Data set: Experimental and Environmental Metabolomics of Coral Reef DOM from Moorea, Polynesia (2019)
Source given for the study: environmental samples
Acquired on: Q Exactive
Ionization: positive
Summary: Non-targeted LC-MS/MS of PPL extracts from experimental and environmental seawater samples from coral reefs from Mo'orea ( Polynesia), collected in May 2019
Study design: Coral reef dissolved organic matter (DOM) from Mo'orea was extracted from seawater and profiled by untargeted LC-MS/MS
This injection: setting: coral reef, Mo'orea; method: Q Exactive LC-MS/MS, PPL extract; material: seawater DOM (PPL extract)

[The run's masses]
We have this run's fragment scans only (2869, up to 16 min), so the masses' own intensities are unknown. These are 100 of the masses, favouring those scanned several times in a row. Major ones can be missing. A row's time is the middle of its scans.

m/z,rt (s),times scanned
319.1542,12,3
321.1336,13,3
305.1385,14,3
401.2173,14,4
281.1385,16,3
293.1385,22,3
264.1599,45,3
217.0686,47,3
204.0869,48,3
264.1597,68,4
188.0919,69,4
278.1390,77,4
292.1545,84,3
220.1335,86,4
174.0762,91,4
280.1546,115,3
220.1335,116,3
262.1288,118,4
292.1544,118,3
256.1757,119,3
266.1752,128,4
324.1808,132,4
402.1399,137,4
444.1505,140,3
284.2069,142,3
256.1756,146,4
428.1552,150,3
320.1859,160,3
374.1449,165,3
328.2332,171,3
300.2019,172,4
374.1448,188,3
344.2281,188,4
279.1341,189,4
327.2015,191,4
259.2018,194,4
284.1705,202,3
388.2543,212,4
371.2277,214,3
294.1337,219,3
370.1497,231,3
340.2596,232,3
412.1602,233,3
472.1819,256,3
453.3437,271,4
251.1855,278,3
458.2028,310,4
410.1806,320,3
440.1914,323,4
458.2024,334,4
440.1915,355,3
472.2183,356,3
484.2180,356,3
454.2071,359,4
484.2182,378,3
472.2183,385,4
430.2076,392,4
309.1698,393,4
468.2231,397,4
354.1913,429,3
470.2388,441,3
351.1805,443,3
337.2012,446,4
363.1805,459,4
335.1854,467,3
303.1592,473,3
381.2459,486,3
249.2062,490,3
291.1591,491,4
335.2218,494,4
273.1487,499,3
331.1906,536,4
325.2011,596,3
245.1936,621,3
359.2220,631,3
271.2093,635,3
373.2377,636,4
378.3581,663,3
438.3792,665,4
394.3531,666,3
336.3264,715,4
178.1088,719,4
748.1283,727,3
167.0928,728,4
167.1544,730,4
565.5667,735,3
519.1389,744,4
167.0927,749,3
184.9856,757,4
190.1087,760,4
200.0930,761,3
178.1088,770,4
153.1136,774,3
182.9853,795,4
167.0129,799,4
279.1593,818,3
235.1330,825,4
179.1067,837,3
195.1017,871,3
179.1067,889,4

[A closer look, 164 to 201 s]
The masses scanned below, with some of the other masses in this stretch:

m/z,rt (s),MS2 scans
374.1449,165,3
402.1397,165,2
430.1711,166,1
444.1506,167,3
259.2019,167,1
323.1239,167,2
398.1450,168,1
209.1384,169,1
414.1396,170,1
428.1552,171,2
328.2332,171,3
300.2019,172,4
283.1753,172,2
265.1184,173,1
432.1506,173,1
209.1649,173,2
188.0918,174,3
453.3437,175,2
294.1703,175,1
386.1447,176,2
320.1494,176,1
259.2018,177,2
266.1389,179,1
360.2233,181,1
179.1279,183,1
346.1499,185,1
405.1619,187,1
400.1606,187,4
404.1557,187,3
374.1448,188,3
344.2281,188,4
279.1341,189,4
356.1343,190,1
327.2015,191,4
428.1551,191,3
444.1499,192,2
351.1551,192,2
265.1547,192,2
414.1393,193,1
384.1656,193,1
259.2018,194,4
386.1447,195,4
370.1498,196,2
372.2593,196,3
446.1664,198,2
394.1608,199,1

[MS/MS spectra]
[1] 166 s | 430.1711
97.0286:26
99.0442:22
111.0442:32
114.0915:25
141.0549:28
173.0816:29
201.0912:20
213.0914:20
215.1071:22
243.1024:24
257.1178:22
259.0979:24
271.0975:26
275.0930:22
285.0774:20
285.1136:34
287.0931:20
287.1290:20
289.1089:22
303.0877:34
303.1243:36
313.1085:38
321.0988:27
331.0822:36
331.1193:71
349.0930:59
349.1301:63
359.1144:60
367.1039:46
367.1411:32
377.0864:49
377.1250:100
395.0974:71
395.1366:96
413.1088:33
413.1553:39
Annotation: Ion formula C19H28NO10+; adduct and structure open.

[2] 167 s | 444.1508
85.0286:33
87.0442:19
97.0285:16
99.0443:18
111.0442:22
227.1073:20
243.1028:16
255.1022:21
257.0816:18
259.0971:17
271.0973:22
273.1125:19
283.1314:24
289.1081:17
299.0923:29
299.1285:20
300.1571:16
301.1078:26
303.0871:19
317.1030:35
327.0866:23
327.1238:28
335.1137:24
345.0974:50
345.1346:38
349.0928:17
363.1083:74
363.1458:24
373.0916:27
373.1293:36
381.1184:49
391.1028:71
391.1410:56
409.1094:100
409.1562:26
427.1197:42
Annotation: C19H26NO11+; most likely C19H22O11 as [M+NH4]+. No structure assigned.
Assigned peaks: 85.0286: C4H5O2+; 87.0442: C4H7O2+; 97.0285: C5H5O2+; 99.0443: C5H7O2+; 111.0442: C6H7O2+; 227.1073: C15H15O2+; 243.1028: C15H15O3+; 255.1022: C16H15O3+; 259.0971: C15H15O4+; 271.0973: C16H15O4+; 273.1125: C16H17O4+; 289.1081: C16H17O5+; 299.0923: C17H15O5+; 299.1285: C18H19O4+; 300.1571: C15H24O6+•; 301.1078: C17H17O5+; 303.0871: C16H15O6+; 317.1030: C17H17O6+; 327.0866: C18H15O6+; 335.1137: C17H19O7+; 345.0974: C18H17O7+; 349.0928: C17H17O8+; 363.1083: C18H19O8+; 373.0916: C19H17O8+; 381.1184: C18H21O9+; 391.1028: C19H19O9+

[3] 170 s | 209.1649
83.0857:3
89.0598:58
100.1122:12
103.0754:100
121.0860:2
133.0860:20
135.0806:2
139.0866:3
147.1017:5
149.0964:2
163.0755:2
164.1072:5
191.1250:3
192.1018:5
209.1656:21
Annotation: Ion formula C12H21N2O+; adduct and structure open. A better scan would help confirm this. Some main peaks are unassigned, so the spectrum may be mixed.

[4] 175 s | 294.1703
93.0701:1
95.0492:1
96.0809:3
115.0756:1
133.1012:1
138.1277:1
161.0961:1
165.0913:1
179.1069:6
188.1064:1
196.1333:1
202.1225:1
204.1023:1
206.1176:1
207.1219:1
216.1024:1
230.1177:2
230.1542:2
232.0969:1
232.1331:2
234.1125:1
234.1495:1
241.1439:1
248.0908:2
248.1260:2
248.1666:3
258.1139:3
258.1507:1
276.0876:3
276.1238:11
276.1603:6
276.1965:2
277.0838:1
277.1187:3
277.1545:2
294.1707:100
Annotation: Ion formula C16H24NO4+; adduct and structure open.
Assigned peaks: 93.0701: C7H9+; 95.0492: C6H7O+; 96.0809: C6H10N+; 115.0756: C6H11O2+; 133.1012: C10H13+; 138.1277: C9H16N+; 161.0961: C11H13O+; 165.0913: C10H13O2+; 179.1069: C11H15O2+; 188.1064: C12H14NO+; 196.1333: C11H18NO2+; 202.1225: C13H16NO+; 204.1023: C12H14NO2+; 206.1176: C12H16NO2+; 216.1024: C13H14NO2+; 230.1177: C14H16NO2+; 230.1542: C15H20NO+; 232.0969: C13H14NO3+; 232.1331: C14H18NO2+; 234.1125: C13H16NO3+; 234.1495: C14H20NO2+; 241.1439: C13H21O4+; 276.1603: C16H22NO3+; 294.1707: precursor

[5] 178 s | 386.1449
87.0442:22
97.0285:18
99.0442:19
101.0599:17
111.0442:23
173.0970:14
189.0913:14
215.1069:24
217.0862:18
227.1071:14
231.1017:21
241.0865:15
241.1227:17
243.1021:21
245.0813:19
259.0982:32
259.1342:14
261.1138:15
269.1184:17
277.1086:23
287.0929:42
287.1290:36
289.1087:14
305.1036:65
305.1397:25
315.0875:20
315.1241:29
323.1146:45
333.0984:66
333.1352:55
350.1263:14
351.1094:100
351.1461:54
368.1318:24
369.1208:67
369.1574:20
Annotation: C17H24NO9+; most likely C17H20O9 as [M+NH4]+. No structure assigned.

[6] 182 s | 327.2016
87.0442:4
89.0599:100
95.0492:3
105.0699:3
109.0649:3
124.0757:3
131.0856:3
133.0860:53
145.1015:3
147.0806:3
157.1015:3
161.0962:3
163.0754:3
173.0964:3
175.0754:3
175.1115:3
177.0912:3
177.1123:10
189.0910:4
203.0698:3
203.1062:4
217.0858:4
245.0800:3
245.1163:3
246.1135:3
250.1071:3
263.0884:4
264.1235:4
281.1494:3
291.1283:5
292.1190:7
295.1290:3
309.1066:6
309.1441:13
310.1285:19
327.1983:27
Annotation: Tentatively heptaethylene glycol, OCCOCCOCCOCCOCCOCCOCCO or a related isomer (C14H30O8, [M+H]+).
Assigned peaks: 89.0599: C4H9O2+; 133.0860: C6H13O3+; 177.1123: C8H17O4+; 327.1983: precursor
Chance of each structure for C14H30O8 [M+H]+: heptaethylene glycol, OCCOCCOCCOCCOCCOCCOCCO (14%); something else (86%)

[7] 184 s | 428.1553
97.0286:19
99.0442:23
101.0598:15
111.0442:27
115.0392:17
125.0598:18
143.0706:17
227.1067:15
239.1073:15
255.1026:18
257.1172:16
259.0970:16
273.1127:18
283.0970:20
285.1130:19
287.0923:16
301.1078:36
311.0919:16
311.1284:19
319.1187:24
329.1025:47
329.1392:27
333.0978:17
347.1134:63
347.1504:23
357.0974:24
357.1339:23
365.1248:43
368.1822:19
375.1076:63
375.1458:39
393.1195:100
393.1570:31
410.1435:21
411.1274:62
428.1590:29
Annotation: C19H26NO10+; most likely C19H22O10 as [M+NH4]+. No structure assigned.
Assigned peaks: 97.0286: C5H5O2+; 99.0442: C5H7O2+; 101.0598: C5H9O2+; 111.0442: C6H7O2+; 115.0392: C5H7O3+; 125.0598: C7H9O2+; 143.0706: C7H11O3+; 227.1067: C15H15O2+; 239.1073: C16H15O2+; 255.1026: C16H15O3+; 257.1172: C16H17O3+; 259.0970: C15H15O4+; 273.1127: C16H17O4+; 283.0970: C17H15O4+; 285.1130: C17H17O4+; 287.0923: C16H15O5+; 301.1078: C17H17O5+; 311.0919: C18H15O5+; 319.1187: C17H19O6+; 329.1025: C18H17O6+; 333.0978: C17H17O7+; 347.1134: C18H19O7+; 357.0974: C19H17O7+; 375.1076: C19H19O8+; 393.1195: C19H21O9+; 428.1590: precursor

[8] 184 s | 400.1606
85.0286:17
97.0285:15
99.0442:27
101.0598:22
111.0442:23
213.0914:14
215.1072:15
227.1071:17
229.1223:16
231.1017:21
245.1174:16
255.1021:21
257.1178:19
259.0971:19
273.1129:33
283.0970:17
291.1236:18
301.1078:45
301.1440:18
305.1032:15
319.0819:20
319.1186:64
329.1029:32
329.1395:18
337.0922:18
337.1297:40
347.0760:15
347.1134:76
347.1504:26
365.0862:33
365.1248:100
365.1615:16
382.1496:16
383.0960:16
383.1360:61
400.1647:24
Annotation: C18H26NO9+; most likely C18H22O9 as [M+NH4]+. No structure assigned.
Assigned peaks: 85.0286: C4H5O2+; 97.0285: C5H5O2+; 99.0442: C5H7O2+; 101.0598: C5H9O2+; 111.0442: C6H7O2+; 213.0914: C14H13O2+; 215.1072: C14H15O2+; 227.1071: C15H15O2+; 229.1223: C15H17O2+; 231.1017: C14H15O3+; 245.1174: C15H17O3+; 255.1021: C16H15O3+; 257.1178: C16H17O3+; 259.0971: C15H15O4+; 273.1129: C16H17O4+; 283.0970: C17H15O4+; 291.1236: C16H19O5+; 301.1078: C17H17O5+; 305.1032: C16H17O6+; 319.0819: C16H15O7+; 319.1186: C17H19O6+; 329.1029: C18H17O6+; 337.0922: C16H17O8+; 347.1134: C18H19O7+; 382.1496: C18H24NO8+; 400.1647: precursor

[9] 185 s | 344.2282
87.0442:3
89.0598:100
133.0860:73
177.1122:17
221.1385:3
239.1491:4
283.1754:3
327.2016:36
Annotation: Comes out with scan 6, and together they fit one molecule, C14H30O8, as [M+H]+ there and [M+NH4]+ here. [M+NH4]+ of C14H30O8: heptaethylene glycol, OCCOCCOCCOCCOCCOCCOCCO. Likely class: Organooxygen compounds.
Assigned peaks: 89.0598: C4H9O2+ (*CCOCCO); 133.0860: C6H13O3+ (*CCOCCOCCO); 177.1122: C8H17O4+ (*CCOCCOCCOCCO); 327.2016: C14H31O8+
Chance of each structure for C14H30O8 [M+NH4]+: heptaethylene glycol, OCCOCCOCCOCCOCCOCCOCCO (96%); something else (4%)

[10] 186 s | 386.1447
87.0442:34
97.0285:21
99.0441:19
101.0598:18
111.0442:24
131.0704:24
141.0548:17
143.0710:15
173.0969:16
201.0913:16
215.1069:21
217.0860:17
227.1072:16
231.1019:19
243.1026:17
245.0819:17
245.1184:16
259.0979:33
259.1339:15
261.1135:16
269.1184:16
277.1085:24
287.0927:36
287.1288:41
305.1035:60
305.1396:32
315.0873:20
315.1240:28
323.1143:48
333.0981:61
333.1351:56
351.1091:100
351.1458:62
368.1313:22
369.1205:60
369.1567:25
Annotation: C17H24NO9+; most likely C17H20O9 as [M+NH4]+. No structure assigned.

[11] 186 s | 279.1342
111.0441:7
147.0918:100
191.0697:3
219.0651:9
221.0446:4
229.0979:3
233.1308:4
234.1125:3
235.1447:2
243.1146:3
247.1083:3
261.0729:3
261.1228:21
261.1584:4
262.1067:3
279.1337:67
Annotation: Tentatively alpha-ribazole, Cc1cc2ncn(C3OC(CO)C(O)C3O)c2cc1C (C14H18N2O4, [M+H]+).
Assigned peaks: 111.0441: C6H7O2+; 147.0918: C9H11N2+; 219.0651: C12H11O4+; 261.1228: C14H17N2O3+; 279.1337: precursor
Chance of each structure for C14H18N2O4 [M+H]+: alpha-ribazole, Cc1cc2ncn(C3OC(CO)C(O)C3O)c2cc1C (66%); something else (34%)

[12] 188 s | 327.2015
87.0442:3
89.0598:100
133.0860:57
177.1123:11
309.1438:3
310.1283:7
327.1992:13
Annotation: Elutes with scan 9, and the two masses fit one molecule, C14H30O8, as [M+NH4]+ there and [M+H]+ here. Tentatively heptaethylene glycol, OCCOCCOCCOCCOCCOCCOCCO or a related isomer (C14H30O8, [M+H]+).
Assigned peaks: 89.0598: C4H9O2+; 133.0860: C6H13O3+; 177.1123: C8H17O4+; 327.1992: precursor
Chance of each structure for C14H30O8 [M+H]+: heptaethylene glycol, OCCOCCOCCOCCOCCOCCOCCO (14%); something else (86%)

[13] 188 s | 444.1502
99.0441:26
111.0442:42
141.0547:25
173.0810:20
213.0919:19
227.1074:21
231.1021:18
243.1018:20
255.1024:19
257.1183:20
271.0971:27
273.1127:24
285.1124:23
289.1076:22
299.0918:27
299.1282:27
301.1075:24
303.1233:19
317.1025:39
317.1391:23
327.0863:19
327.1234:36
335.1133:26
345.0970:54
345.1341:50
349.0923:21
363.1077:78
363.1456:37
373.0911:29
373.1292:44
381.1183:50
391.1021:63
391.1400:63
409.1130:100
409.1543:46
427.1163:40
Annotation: C19H26NO11+; most likely C19H22O11 as [M+NH4]+. No structure assigned.
Assigned peaks: 99.0441: C5H7O2+; 111.0442: C6H7O2+; 141.0547: C7H9O3+; 173.0810: C8H13O4+; 213.0919: C14H13O2+; 227.1074: C15H15O2+; 231.1021: C14H15O3+; 243.1018: C15H15O3+; 255.1024: C16H15O3+; 257.1183: C16H17O3+; 271.0971: C16H15O4+; 273.1127: C16H17O4+; 285.1124: C17H17O4+; 289.1076: C16H17O5+; 299.0918: C17H15O5+; 299.1282: C18H19O4+; 301.1075: C17H17O5+; 303.1233: C17H19O5+; 317.1025: C17H17O6+; 317.1391: C18H21O5+; 327.0863: C18H15O6+; 335.1133: C17H19O7+; 345.0970: C18H17O7+; 349.0923: C17H17O8+; 363.1077: C18H19O8+; 373.0911: C19H17O8+; 381.1183: C18H21O9+; 391.1021: C19H19O9+; 409.1130: C19H21O10+

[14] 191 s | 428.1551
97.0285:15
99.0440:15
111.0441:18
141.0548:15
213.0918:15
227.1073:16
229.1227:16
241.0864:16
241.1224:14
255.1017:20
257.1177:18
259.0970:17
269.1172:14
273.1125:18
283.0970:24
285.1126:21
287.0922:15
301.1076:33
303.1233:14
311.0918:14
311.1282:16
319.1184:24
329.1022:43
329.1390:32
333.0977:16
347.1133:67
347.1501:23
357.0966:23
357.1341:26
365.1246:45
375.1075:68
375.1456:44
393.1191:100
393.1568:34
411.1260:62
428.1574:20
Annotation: C19H26NO10+; most likely C19H22O10 as [M+NH4]+. No structure assigned.
Assigned peaks: 97.0285: C5H5O2+; 99.0440: C5H7O2+; 111.0441: C6H7O2+; 141.0548: C7H9O3+; 213.0918: C14H13O2+; 227.1073: C15H15O2+; 229.1227: C15H17O2+; 241.1224: C16H17O2+; 255.1017: C16H15O3+; 257.1177: C16H17O3+; 259.0970: C15H15O4+; 269.1172: C17H17O3+; 273.1125: C16H17O4+; 283.0970: C17H15O4+; 285.1126: C17H17O4+; 287.0922: C16H15O5+; 301.1076: C17H17O5+; 303.1233: C17H19O5+; 311.0918: C18H15O5+; 319.1184: C17H19O6+; 329.1022: C18H17O6+; 333.0977: C17H17O7+; 347.1133: C18H19O7+; 357.0966: C19H17O7+; 365.1246: C18H21O8+; 375.1075: C19H19O8+; 393.1191: C19H21O9+; 428.1574: precursor

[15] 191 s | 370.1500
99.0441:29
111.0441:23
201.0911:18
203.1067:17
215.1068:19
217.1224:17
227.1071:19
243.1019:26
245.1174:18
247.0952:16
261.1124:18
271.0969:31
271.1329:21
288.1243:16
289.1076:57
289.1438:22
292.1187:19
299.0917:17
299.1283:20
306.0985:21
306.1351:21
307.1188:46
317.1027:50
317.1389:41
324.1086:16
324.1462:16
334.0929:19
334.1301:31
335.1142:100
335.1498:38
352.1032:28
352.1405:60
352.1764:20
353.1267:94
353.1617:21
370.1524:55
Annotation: Ion formula C17H24NO8+; adduct and structure open.
Assigned peaks: 99.0441: C5H7O2+; 111.0441: C6H7O2+; 201.0911: C13H13O2+; 203.1067: C13H15O2+; 215.1068: C14H15O2+; 217.1224: C14H17O2+; 227.1071: C15H15O2+; 243.1019: C15H15O3+; 245.1174: C15H17O3+; 261.1124: C15H17O4+; 271.0969: C16H15O4+; 288.1243: C16H18NO4+; 289.1076: C16H17O5+; 292.1187: C15H18NO5+; 299.0917: C17H15O5+; 306.0985: C15H16NO6+; 307.1188: C16H19O6+; 317.1027: C17H17O6+; 324.1086: C15H18NO7+; 352.1405: C17H22NO7+; 370.1524: precursor

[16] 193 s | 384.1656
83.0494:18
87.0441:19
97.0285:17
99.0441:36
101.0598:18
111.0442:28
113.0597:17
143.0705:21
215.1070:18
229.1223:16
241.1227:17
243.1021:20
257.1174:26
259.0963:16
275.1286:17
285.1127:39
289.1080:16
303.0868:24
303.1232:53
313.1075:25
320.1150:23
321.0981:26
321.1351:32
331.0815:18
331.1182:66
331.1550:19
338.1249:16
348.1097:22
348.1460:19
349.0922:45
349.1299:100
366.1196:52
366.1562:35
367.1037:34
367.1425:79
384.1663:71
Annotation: Ion formula C18H26NO8+; adduct and structure open.
Assigned peaks: 83.0494: C5H7O+; 87.0441: C4H7O2+; 97.0285: C5H5O2+; 99.0441: C5H7O2+; 101.0598: C5H9O2+; 111.0442: C6H7O2+; 113.0597: C6H9O2+; 143.0705: C7H11O3+; 215.1070: C14H15O2+; 229.1223: C15H17O2+; 241.1227: C16H17O2+; 243.1021: C15H15O3+; 257.1174: C16H17O3+; 259.0963: C15H15O4+; 275.1286: C16H19O4+; 285.1127: C17H17O4+; 289.1080: C16H17O5+; 303.0868: C16H15O6+; 303.1232: C17H19O5+; 313.1075: C18H17O5+; 321.0981: C16H17O7+; 331.1182: C18H19O6+; 338.1249: C16H20NO7+; 366.1562: C18H24NO7+; 384.1663: precursor

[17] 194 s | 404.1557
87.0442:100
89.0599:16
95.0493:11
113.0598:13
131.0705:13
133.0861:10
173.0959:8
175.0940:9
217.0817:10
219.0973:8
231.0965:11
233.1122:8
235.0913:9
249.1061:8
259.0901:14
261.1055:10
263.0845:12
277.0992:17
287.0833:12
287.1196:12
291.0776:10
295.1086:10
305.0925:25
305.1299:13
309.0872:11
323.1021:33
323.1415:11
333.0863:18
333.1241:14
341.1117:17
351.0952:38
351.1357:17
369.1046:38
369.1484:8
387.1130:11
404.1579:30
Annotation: Ion formula C17H26NO10+; adduct and structure open. A better scan would help confirm this.

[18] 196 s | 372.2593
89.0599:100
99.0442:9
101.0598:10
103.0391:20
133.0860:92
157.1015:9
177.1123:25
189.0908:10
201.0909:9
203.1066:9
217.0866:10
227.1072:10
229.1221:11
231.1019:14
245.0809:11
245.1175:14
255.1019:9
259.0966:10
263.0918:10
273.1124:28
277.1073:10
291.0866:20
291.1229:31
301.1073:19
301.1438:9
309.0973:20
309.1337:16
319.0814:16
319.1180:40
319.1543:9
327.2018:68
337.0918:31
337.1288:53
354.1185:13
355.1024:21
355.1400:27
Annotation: Ion formula C16H38NO8+; adduct and structure open. A better scan would help confirm this. Some main peaks are unassigned, so the spectrum may be mixed.

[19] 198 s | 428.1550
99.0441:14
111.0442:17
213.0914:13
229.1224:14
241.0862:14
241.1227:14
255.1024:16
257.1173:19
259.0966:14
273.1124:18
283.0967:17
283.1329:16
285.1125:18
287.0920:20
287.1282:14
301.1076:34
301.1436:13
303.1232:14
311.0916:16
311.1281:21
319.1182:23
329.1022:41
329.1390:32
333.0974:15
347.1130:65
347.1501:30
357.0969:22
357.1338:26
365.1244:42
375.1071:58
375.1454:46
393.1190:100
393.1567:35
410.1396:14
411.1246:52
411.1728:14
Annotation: C19H26NO10+; most likely C19H22O10 as [M+NH4]+. No structure assigned.
Assigned peaks: 99.0441: C5H7O2+; 111.0442: C6H7O2+; 213.0914: C14H13O2+; 229.1224: C15H17O2+; 241.1227: C16H17O2+; 255.1024: C16H15O3+; 257.1173: C16H17O3+; 259.0966: C15H15O4+; 273.1124: C16H17O4+; 283.0967: C17H15O4+; 283.1329: C18H19O3+; 285.1125: C17H17O4+; 287.0920: C16H15O5+; 287.1282: C17H19O4+; 301.1076: C17H17O5+; 301.1436: C18H21O4+; 303.1232: C17H19O5+; 311.0916: C18H15O5+; 319.1182: C17H19O6+; 329.1022: C18H17O6+; 333.0974: C17H17O7+; 347.1130: C18H19O7+; 357.0969: C19H17O7+; 365.1244: C18H21O8+; 375.1071: C19H19O8+; 393.1190: C19H21O9+

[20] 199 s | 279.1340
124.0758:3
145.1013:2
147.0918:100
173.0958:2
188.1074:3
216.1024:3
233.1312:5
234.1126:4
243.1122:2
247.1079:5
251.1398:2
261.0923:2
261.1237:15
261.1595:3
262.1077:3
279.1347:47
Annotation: [M+H]+ of C14H18N2O4, probably alpha-ribazole, Cc1cc2ncn(C3OC(CO)C(O)C3O)c2cc1C.
Assigned peaks: 147.0918: C9H11N2+ (*n1cnc2cc(C)c(C)cc21); 247.1079: C13H15N2O3+; 261.1237: C14H17N2O3+; 279.1347: precursor
Chance of each structure for C14H18N2O4 [M+H]+: alpha-ribazole, Cc1cc2ncn(C3OC(CO)C(O)C3O)c2cc1C (79%); something else (21%)

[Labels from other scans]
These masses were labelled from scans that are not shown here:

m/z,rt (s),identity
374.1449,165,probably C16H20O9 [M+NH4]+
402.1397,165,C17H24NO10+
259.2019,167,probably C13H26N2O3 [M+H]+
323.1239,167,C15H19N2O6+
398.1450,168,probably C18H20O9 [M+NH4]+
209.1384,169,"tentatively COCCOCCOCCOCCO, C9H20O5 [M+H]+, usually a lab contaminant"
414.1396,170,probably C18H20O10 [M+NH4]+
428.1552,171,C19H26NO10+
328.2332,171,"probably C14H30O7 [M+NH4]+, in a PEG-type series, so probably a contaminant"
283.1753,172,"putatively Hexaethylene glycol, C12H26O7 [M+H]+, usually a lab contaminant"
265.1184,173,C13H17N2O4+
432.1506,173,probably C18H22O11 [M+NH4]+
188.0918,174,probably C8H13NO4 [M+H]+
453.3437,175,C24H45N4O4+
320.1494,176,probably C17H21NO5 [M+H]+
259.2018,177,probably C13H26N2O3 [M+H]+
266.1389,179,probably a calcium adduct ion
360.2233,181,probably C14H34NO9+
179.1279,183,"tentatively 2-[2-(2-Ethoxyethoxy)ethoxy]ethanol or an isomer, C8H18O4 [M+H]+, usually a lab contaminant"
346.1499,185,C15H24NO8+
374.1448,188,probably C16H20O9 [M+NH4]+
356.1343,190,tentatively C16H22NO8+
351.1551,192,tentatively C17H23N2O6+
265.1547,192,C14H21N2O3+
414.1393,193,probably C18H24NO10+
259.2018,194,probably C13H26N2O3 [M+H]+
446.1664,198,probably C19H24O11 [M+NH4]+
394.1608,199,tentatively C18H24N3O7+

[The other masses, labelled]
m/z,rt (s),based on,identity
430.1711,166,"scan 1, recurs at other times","probably C19H28NO10+ (perhaps background, or a peak's tail)"
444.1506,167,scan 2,probably C19H22O11 [M+NH4]+
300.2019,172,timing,"probably [M+NH4]+ of the molecule that gives 283.1753 (putatively Hexaethylene glycol), usually a lab contaminant"
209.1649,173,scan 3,probably C12H21N2O+ (the spectrum may be mixed)
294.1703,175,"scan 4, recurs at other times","C16H24NO4+ (perhaps background, or a peak's tail)"
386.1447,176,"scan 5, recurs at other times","probably C17H20O9 [M+NH4]+ (perhaps background, or a peak's tail)"
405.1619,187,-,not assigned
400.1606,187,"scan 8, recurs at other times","probably C18H22O9 [M+NH4]+ (perhaps background, or a peak's tail)"
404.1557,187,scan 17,probably C17H26NO10+
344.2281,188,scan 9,"heptaethylene glycol, C14H30O8 [M+NH4]+, usually a lab contaminant"
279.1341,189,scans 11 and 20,"likely alpha-ribazole, C14H18N2O4 [M+H]+"
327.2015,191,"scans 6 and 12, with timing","probably [M+H]+ of the molecule that gives 344.2281 (heptaethylene glycol), usually a lab contaminant"
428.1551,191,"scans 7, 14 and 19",probably C19H22O10 [M+NH4]+
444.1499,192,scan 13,probably C19H22O11 [M+NH4]+
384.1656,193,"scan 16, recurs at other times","C18H26NO8+ (perhaps background, or a peak's tail)"
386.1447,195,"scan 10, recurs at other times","probably C17H20O9 [M+NH4]+ (perhaps background, or a peak's tail)"
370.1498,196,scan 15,C17H24NO8+
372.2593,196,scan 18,"probably C16H38NO8+ (the spectrum may be mixed), in a PEG-type series, so probably a contaminant"

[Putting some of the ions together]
- At 172 s, 2 masses probably come from one molecule, putatively Hexaethylene glycol (C12H26O7), usually a lab contaminant: 283.1753 [M+H]+ and 300.2019 [M+NH4]+.
- At 188 s, 2 masses probably come from one molecule, heptaethylene glycol (C14H30O8), usually a lab contaminant: 344.2281 [M+NH4]+ and 327.2015 [M+H]+.